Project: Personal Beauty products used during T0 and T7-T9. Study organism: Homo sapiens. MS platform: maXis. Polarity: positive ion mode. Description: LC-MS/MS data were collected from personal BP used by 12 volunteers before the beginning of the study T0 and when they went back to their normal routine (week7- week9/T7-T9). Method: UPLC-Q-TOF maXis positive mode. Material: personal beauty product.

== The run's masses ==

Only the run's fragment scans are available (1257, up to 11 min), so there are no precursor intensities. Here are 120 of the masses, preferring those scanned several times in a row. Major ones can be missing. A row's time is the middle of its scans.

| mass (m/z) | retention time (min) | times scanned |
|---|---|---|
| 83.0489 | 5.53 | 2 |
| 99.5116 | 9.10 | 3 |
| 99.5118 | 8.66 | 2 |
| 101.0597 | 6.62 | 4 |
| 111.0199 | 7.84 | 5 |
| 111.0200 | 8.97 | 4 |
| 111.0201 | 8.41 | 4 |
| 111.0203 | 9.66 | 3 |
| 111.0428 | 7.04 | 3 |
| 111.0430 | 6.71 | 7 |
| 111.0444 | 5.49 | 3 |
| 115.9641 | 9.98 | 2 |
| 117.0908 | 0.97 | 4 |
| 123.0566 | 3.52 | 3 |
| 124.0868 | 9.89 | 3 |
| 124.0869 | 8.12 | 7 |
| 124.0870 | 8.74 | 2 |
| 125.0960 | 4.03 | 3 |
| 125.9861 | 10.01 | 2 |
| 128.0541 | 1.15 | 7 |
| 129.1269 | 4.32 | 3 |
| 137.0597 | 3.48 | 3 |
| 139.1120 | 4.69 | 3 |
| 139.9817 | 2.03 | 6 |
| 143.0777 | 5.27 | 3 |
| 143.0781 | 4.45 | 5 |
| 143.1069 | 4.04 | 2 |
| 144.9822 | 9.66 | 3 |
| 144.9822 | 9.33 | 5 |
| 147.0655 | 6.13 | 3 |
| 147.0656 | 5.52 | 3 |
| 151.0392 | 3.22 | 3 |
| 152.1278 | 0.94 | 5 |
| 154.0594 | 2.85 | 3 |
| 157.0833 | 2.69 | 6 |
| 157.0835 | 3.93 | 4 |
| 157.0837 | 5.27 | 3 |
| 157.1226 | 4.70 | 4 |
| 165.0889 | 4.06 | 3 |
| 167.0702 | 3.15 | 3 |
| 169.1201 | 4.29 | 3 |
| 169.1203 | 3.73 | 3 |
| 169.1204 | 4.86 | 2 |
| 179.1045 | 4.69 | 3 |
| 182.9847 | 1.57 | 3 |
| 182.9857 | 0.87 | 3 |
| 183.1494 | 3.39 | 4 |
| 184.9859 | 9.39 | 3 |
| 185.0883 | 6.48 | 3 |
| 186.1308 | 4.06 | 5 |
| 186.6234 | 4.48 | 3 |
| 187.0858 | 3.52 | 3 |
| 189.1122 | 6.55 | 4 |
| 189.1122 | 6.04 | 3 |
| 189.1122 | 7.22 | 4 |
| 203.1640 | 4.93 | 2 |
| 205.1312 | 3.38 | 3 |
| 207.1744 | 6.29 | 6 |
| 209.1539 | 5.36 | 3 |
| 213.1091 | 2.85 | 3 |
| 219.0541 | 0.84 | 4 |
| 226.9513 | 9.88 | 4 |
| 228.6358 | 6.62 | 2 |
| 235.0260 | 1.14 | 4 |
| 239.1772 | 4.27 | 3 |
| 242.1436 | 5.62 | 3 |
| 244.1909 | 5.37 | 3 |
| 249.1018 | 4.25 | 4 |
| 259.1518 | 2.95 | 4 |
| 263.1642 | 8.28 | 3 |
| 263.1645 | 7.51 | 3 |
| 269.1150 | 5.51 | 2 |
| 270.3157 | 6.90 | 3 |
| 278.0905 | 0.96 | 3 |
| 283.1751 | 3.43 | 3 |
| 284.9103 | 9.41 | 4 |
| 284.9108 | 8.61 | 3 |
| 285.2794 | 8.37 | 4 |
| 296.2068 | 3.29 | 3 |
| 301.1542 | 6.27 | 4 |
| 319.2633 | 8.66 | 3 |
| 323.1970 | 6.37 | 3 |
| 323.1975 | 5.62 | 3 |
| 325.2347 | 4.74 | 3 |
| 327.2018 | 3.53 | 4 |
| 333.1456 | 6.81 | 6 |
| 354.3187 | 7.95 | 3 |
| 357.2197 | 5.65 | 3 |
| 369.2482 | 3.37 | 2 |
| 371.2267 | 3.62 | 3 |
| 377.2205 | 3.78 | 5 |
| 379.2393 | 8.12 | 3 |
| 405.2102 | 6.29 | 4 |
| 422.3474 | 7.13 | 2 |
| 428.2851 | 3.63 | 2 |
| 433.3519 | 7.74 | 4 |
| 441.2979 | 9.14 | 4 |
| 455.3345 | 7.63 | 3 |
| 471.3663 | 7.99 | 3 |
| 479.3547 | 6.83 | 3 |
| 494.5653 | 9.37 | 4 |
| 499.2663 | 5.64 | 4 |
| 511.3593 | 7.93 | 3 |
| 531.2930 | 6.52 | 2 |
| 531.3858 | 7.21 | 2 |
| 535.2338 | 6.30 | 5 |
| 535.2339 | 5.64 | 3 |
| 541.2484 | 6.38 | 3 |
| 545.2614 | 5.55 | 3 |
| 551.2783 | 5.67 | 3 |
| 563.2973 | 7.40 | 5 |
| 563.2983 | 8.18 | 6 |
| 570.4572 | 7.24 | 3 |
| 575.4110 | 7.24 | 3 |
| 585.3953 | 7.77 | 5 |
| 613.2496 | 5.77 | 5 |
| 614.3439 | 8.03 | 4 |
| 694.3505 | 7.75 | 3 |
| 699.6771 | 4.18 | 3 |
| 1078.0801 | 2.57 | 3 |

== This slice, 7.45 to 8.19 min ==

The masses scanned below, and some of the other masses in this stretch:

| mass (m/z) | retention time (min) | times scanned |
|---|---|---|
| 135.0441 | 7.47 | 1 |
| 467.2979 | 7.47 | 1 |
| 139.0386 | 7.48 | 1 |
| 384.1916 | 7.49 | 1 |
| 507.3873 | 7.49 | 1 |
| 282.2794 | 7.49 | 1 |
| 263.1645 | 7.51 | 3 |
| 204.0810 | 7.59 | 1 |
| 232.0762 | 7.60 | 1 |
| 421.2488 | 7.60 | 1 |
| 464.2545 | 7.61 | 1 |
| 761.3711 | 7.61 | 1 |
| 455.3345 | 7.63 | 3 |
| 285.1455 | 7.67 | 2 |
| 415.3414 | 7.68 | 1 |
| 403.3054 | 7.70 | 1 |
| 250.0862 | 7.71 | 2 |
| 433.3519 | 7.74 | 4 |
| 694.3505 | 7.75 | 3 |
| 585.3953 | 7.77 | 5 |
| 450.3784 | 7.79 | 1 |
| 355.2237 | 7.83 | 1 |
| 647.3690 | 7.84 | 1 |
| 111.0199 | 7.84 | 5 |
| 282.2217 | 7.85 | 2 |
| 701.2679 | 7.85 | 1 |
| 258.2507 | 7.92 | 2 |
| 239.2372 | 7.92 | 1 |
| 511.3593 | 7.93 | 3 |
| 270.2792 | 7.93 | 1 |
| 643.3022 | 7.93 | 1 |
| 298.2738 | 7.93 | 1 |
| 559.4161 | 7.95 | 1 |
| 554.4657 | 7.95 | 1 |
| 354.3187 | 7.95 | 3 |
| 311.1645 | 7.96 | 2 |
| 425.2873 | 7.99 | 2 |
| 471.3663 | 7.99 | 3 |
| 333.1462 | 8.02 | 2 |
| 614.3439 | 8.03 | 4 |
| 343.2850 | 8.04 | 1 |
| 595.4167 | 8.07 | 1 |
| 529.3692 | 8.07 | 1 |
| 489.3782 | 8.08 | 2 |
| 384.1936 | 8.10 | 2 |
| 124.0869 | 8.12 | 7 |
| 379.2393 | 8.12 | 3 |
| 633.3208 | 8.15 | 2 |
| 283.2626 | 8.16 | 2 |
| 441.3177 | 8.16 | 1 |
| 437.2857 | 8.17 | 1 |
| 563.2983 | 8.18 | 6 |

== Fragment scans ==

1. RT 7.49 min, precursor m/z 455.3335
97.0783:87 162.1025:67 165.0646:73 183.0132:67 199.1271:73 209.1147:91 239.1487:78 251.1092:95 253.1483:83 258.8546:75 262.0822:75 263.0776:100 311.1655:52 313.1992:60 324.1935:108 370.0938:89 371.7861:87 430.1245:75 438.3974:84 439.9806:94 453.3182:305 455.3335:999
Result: Ion formula C24H48NaO6+; adduct and structure open. Another ion of the same compound would help confirm this.

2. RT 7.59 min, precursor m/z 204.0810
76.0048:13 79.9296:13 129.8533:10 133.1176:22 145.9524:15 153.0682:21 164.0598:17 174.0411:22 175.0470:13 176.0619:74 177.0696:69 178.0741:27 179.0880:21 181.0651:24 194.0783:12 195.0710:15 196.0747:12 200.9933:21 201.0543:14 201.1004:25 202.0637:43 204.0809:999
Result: Tentative composition C15H10N+.

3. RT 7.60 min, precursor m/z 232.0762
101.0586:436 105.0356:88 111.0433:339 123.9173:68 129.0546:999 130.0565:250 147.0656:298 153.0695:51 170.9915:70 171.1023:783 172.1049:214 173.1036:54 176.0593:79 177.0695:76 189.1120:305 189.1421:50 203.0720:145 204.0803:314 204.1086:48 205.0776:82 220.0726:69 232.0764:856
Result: Tentative composition C16H10NO+. The call may need more than this one scan. Some main peaks are unassigned, so the spectrum may be mixed.

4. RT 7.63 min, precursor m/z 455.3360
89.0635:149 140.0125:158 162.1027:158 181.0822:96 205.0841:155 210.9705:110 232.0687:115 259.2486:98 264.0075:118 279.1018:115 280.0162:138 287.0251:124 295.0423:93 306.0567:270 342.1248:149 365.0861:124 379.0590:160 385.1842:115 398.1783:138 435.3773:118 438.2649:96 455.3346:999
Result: Ion formula C24H48NaO6+; adduct and structure open. Another ion of the same compound would help confirm this. Some main peaks are unassigned, so the spectrum may be mixed.

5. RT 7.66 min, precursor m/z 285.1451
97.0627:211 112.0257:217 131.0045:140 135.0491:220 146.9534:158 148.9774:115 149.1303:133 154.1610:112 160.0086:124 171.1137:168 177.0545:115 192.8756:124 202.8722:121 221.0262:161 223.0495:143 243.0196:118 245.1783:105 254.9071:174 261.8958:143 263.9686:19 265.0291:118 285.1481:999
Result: Tentative composition C16H22NaO3+. This scan alone may not settle the call. Some main peaks are unassigned, so the spectrum may be mixed.

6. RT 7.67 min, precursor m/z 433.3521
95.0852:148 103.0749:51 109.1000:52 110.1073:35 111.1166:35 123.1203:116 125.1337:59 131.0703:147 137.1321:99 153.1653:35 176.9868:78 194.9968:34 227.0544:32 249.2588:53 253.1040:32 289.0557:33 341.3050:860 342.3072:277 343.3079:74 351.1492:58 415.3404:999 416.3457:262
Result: Tentatively 3-(2,3-Dihydroxypropoxy)-2-hydroxypropyl stearate, CCCCCCCCCCCCCCCCCC(=O)OCC(O)COCC(O)CO or a related isomer (C24H48O6, [M+H]+).
Possible structures for C24H48O6 [M+H]+ (probability):
- 3-(2,3-Dihydroxypropoxy)-2-hydroxypropyl stearate, CCCCCCCCCCCCCCCCCC(=O)OCC(O)COCC(O)CO 34%
- CC(C)CCCCCCCCCCCCCCC(=O)OCC(O)COCC(O)CO 11%
- [2-(2,3-dihydroxypropoxy)-3-hydroxypropyl] octadecanoate, CCCCCCCCCCCCCCCCCC(=O)OCC(CO)OCC(O)CO 3%
- not listed 52%
Peak formulas, by exact mass:
- 95.0852 C7H11+
- 103.0749 C5H11O2+
- 109.1000 C8H13+
- 125.1337 C9H17+
- 131.0703 C6H11O3+
- 137.1321 C10H17+
- 341.3050 C21H41O3+ loss of C3H8O3
- 415.3404 C24H47O5+ loss of H2O

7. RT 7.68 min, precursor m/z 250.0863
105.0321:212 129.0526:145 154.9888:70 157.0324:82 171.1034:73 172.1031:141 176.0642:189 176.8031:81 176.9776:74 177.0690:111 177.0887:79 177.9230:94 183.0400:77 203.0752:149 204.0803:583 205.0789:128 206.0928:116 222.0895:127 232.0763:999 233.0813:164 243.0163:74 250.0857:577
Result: Ion C16H12NO2+, likely [M+H]+ of C16H11NO2; structure open.
Possible structures for C16H11NO2 [M+H]+ (probability):
- 2-Cyano-3,3-diphenylacrylic acid, N#CC(C(=O)O)=C(c1ccccc1)c1ccccc1 14%
- not listed 86%
Peak formulas, by exact mass:
- 105.0321 C7H5O+
- 177.0690 C14H9+ loss of C2H3NO2
- 204.0803 C15H10N+ loss of CH2O2
- 222.0895 C15H12NO+ loss of CO
- 232.0763 C16H10NO+ loss of H2O
- 250.0857 precursor

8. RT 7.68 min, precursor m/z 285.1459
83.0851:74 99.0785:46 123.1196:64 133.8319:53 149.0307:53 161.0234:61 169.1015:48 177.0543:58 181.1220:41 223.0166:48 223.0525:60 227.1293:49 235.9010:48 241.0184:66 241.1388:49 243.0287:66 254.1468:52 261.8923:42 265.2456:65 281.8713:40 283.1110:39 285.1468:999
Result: Ion C16H22NaO3+, likely [M+Na]+ of C16H22O3; structure open.

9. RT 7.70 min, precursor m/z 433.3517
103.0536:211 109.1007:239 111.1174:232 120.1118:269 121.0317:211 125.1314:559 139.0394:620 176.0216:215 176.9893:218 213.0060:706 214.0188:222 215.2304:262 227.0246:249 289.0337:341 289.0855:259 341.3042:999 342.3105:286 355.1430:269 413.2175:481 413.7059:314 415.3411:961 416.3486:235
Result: Tentative composition C24H49O6+. This scan alone may not settle the call. Some main peaks are unassigned, so the spectrum may be mixed.

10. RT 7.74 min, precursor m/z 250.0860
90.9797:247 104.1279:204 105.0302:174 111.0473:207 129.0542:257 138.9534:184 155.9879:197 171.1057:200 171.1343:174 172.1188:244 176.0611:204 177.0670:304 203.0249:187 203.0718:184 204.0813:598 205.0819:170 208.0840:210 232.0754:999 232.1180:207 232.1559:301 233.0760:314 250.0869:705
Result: Ion C16H12NO2+, likely [M+H]+ of C16H11NO2; structure open. Some main peaks are unassigned, so the spectrum may be mixed.

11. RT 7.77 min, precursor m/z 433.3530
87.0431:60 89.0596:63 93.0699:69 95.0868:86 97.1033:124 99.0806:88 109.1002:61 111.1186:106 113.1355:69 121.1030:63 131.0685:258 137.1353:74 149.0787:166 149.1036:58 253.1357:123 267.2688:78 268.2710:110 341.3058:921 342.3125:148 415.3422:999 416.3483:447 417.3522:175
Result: Tentatively 3-(2,3-Dihydroxypropoxy)-2-hydroxypropyl stearate, CCCCCCCCCCCCCCCCCC(=O)OCC(O)COCC(O)CO or a related isomer (C24H48O6, [M+H]+).
Possible structures for C24H48O6 [M+H]+ (probability):
- 3-(2,3-Dihydroxypropoxy)-2-hydroxypropyl stearate, CCCCCCCCCCCCCCCCCC(=O)OCC(O)COCC(O)CO 34%
- CC(C)CCCCCCCCCCCCCCC(=O)OCC(O)COCC(O)CO 11%
- [2-(2,3-dihydroxypropoxy)-3-hydroxypropyl] octadecanoate, CCCCCCCCCCCCCCCCCC(=O)OCC(CO)OCC(O)CO 3%
- not listed 52%
Peak formulas, by exact mass:
- 87.0431 C4H7O2+
- 93.0699 C7H9+
- 95.0868 C7H11+
- 99.0806 C6H11O+
- 109.1002 C8H13+
- 267.2688 C18H35O+
- 341.3058 C21H41O3+ loss of C3H8O3
- 415.3422 C24H47O5+ loss of H2O

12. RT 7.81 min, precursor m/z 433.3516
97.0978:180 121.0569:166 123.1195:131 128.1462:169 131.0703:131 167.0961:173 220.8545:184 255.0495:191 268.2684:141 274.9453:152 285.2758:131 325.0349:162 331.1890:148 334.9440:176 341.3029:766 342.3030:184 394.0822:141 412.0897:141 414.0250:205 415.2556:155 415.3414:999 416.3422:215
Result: Ion C24H49O6+, likely [M+H]+ of C24H48O6; structure open. Some main peaks are unassigned, so the spectrum may be mixed.

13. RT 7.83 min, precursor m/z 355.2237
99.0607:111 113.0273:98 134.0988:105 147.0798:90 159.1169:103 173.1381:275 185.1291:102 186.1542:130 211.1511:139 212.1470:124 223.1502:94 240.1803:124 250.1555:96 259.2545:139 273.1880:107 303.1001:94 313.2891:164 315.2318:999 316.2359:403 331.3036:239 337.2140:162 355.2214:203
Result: Precursor loses H2O to 337.2140. Fragments with one fitting formula: 173.1381 C7H17N4O+, 159.1169 C12H15+.

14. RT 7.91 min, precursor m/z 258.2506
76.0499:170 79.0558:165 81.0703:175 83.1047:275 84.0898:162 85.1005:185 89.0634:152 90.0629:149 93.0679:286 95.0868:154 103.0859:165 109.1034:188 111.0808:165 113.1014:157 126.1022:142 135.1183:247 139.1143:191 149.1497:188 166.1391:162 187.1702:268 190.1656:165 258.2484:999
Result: Tentative composition C16H33O2+. The selected precursor is its M+1 isotope peak.

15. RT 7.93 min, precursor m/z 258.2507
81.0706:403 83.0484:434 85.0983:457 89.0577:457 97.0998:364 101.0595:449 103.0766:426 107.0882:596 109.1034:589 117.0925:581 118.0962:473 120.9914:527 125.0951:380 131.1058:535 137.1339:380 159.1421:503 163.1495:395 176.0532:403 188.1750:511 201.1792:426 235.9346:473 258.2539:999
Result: Tentative composition C16H33O2+. The selected precursor is its M+1 isotope peak.

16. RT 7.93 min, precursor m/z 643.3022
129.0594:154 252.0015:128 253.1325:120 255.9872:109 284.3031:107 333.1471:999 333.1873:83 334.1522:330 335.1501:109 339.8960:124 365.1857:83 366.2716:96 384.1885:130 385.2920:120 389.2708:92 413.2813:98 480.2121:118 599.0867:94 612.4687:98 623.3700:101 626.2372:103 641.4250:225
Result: Ion formula C40H44NaO6+; adduct and structure open. Another ion of the same compound would help confirm this.

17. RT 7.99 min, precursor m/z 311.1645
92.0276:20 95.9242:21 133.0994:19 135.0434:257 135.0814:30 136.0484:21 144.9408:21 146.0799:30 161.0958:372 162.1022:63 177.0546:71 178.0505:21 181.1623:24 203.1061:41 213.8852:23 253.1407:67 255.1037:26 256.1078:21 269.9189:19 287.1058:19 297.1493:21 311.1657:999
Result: Likely Avobenzone, COc1ccc(C(=O)CC(=O)c2ccc(C(C)(C)C)cc2)cc1 (C20H22O3, [M+H]+).
Possible structures for C20H22O3 [M+H]+ (probability):
- Avobenzone, COc1ccc(C(=O)CC(=O)c2ccc(C(C)(C)C)cc2)cc1 75%
- not listed 25%
Peak formulas, by exact mass:
- 135.0434 C8H7O2+ methylenedioxybenzyl or methoxybenzoyl
- 135.0814 C9H11O+
- 161.0958 C11H13O+ (*C(=O)c1ccc(C(C)(C)C)cc1)
- 177.0546 C10H9O3+ (*C(=O)CC(=O)c1ccc(OC)cc1)
- 203.1061 C13H15O2+ (*C(=O)CC(=O)c1ccc(C(C)(C)C)cc1)
- 255.1037 C16H15O3+ (*c1ccc(C(=O)CC(=O)c2ccc(OC)cc2)cc1)
- 297.1493 C19H21O3+ loss of CH2
- 311.1657 precursor

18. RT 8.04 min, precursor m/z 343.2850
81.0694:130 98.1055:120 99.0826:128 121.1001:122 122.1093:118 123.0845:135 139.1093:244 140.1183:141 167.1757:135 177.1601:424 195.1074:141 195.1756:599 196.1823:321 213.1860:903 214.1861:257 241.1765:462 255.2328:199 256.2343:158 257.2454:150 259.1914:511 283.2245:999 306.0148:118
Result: Tentative composition C20H39O4+.
Peak formulas, by exact mass:
- 81.0694 C6H9+
- 121.1001 C9H13+
- 195.1756 C13H23O+
- 213.1860 C13H25O2+
- 255.2328 C16H31O2+ loss of C4H8O2
- 257.2454 C16H33O2+ loss of C4H6O2
- 259.1914 C14H27O4+ loss of C6H12
- 283.2245 C17H31O3+ loss of C3H8O

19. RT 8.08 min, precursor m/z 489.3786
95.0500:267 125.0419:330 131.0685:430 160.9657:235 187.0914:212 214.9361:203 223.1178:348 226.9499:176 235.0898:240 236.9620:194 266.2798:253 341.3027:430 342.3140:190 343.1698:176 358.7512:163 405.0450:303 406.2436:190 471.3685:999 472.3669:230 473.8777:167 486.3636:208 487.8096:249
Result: Tentative composition C27H53O7+. Some main peaks are unassigned, so the spectrum may be mixed.

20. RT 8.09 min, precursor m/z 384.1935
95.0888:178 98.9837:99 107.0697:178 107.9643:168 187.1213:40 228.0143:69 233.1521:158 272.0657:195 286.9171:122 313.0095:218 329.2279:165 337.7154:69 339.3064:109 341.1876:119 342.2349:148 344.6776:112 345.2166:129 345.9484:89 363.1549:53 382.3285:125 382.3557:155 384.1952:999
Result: Ion formula C24H27NNaO2+; adduct and structure open. Another ion of the same compound would help confirm this.

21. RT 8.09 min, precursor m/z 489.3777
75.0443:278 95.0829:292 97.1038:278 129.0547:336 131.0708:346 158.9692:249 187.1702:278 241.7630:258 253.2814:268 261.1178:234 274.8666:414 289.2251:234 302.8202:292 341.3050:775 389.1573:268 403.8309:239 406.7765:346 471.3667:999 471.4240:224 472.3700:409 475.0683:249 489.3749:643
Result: Precursor loses H2O to 471.3667. Fragments with one fitting formula: 75.0443 C3H7O2+.

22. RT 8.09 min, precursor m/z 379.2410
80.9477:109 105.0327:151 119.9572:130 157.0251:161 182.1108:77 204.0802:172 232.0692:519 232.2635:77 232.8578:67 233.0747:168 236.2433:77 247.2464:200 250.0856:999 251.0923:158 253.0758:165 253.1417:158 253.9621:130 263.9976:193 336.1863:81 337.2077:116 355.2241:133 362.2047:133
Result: Octocrylene, CCCCC(CC)COC(=O)C(C#N)=C(c1ccccc1)c1ccccc1 or a close isomer (C24H27NO2, [M+NH4]+). Some main peaks are unassigned, so the spectrum may be mixed.

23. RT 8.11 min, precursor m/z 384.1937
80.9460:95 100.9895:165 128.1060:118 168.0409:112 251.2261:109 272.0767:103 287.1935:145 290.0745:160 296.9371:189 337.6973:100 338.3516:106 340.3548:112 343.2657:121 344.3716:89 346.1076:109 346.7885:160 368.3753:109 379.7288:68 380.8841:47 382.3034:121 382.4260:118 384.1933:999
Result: Appears at about the same time as scan 22, and the two masses fit one molecule, C24H27NO2, as [M+NH4]+ there and [M+Na]+ here. So this ion is probably C24H27NNaO2+.

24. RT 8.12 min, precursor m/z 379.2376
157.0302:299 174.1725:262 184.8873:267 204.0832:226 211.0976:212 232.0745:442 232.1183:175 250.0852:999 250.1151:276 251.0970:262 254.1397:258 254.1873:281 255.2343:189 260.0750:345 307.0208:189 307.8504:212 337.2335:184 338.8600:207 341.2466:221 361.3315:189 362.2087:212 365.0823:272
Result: Tentatively Octocrylene, CCCCC(CC)COC(=O)C(C#N)=C(c1ccccc1)c1ccccc1 (C24H27NO2, [M+NH4]+). Some main peaks are unassigned, so the spectrum may be mixed.

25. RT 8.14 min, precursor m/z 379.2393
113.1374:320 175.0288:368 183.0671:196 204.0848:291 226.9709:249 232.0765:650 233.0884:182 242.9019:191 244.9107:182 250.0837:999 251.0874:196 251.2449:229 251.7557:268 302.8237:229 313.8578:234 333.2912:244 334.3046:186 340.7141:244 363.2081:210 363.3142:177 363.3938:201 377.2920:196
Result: Tentative composition C24H31N2O2+. Some main peaks are unassigned, so the spectrum may be mixed.

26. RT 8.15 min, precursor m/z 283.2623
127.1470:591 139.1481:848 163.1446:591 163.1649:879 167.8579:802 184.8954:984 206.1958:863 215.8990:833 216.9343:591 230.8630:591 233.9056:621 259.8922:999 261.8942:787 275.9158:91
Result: Ion formula C18H35O2+; adduct and structure open. This scan alone may not settle the call. Some main peaks are unassigned, so the spectrum may be mixed.

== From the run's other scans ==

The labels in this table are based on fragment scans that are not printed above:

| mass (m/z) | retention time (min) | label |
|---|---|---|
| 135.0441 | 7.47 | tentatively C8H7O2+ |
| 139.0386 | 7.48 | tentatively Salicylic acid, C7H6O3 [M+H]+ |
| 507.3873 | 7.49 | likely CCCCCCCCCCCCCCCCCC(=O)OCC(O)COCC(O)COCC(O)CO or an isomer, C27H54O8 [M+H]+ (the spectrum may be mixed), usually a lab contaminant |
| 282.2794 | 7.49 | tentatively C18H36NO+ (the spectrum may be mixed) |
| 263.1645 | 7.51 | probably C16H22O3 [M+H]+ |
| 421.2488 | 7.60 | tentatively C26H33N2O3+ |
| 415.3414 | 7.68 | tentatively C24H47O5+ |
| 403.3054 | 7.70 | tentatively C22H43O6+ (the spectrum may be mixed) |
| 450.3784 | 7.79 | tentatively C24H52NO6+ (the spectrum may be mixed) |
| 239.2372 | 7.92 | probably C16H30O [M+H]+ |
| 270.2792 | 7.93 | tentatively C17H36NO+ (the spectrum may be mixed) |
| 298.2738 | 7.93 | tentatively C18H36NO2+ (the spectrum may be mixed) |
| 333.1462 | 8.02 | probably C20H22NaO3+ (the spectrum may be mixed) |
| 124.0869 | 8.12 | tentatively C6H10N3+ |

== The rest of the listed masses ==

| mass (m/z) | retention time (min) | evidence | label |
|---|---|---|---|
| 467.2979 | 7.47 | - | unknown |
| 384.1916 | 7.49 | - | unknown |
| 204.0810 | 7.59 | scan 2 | tentatively C15H10N+ |
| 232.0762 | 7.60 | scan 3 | tentatively C16H10NO+ (the spectrum may be mixed) |
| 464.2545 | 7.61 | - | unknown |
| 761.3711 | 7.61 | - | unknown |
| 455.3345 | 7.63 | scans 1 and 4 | probably C24H48NaO6+ |
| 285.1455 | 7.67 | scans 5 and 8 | probably C16H22O3 [M+Na]+ |
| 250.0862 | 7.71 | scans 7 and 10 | probably C16H11NO2 [M+H]+ |
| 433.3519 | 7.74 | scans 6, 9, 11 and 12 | tentatively 3-(2,3-Dihydroxypropoxy)-2-hydroxypropyl stearate or an isomer, C24H48O6 [M+H]+, usually a lab contaminant |
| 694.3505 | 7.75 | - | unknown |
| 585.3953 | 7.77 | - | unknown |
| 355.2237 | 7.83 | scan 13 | unknown |
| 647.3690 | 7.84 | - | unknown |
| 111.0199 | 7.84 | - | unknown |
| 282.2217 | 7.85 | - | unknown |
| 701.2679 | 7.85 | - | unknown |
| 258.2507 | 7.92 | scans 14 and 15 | perhaps an isotope peak of C16H33O2+ |
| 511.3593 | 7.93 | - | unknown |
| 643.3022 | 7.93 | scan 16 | probably C40H44NaO6+ |
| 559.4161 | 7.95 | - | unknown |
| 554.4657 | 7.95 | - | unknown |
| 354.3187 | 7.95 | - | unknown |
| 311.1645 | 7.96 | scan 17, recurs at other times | likely Avobenzone, C20H22O3 [M+H]+ (perhaps background, or a peak's tail) |
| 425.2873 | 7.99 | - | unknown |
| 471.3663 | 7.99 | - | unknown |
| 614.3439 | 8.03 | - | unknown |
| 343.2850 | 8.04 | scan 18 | tentatively C20H39O4+ |
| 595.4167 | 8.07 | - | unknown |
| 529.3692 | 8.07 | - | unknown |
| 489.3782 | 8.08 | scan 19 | tentatively C27H53O7+ (the spectrum may be mixed) |
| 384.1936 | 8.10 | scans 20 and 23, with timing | probably [M+Na]+ of the molecule that gives 379.2393 (likely Octocrylene or an isomer), usually a lab contaminant |
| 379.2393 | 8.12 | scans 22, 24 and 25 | likely Octocrylene or an isomer, C24H27NO2 [M+NH4]+ (the spectrum may be mixed), usually a lab contaminant |
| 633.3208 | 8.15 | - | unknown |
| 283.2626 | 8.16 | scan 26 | probably C18H35O2+ (the spectrum may be mixed) |
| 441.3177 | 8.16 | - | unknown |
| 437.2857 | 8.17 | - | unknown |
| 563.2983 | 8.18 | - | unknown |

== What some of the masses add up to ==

- At 8.12 min, 2 masses probably come from one molecule, likely Octocrylene or an isomer (C24H27NO2), usually a lab contaminant: 379.2393 [M+NH4]+ and 384.1936 [M+Na]+.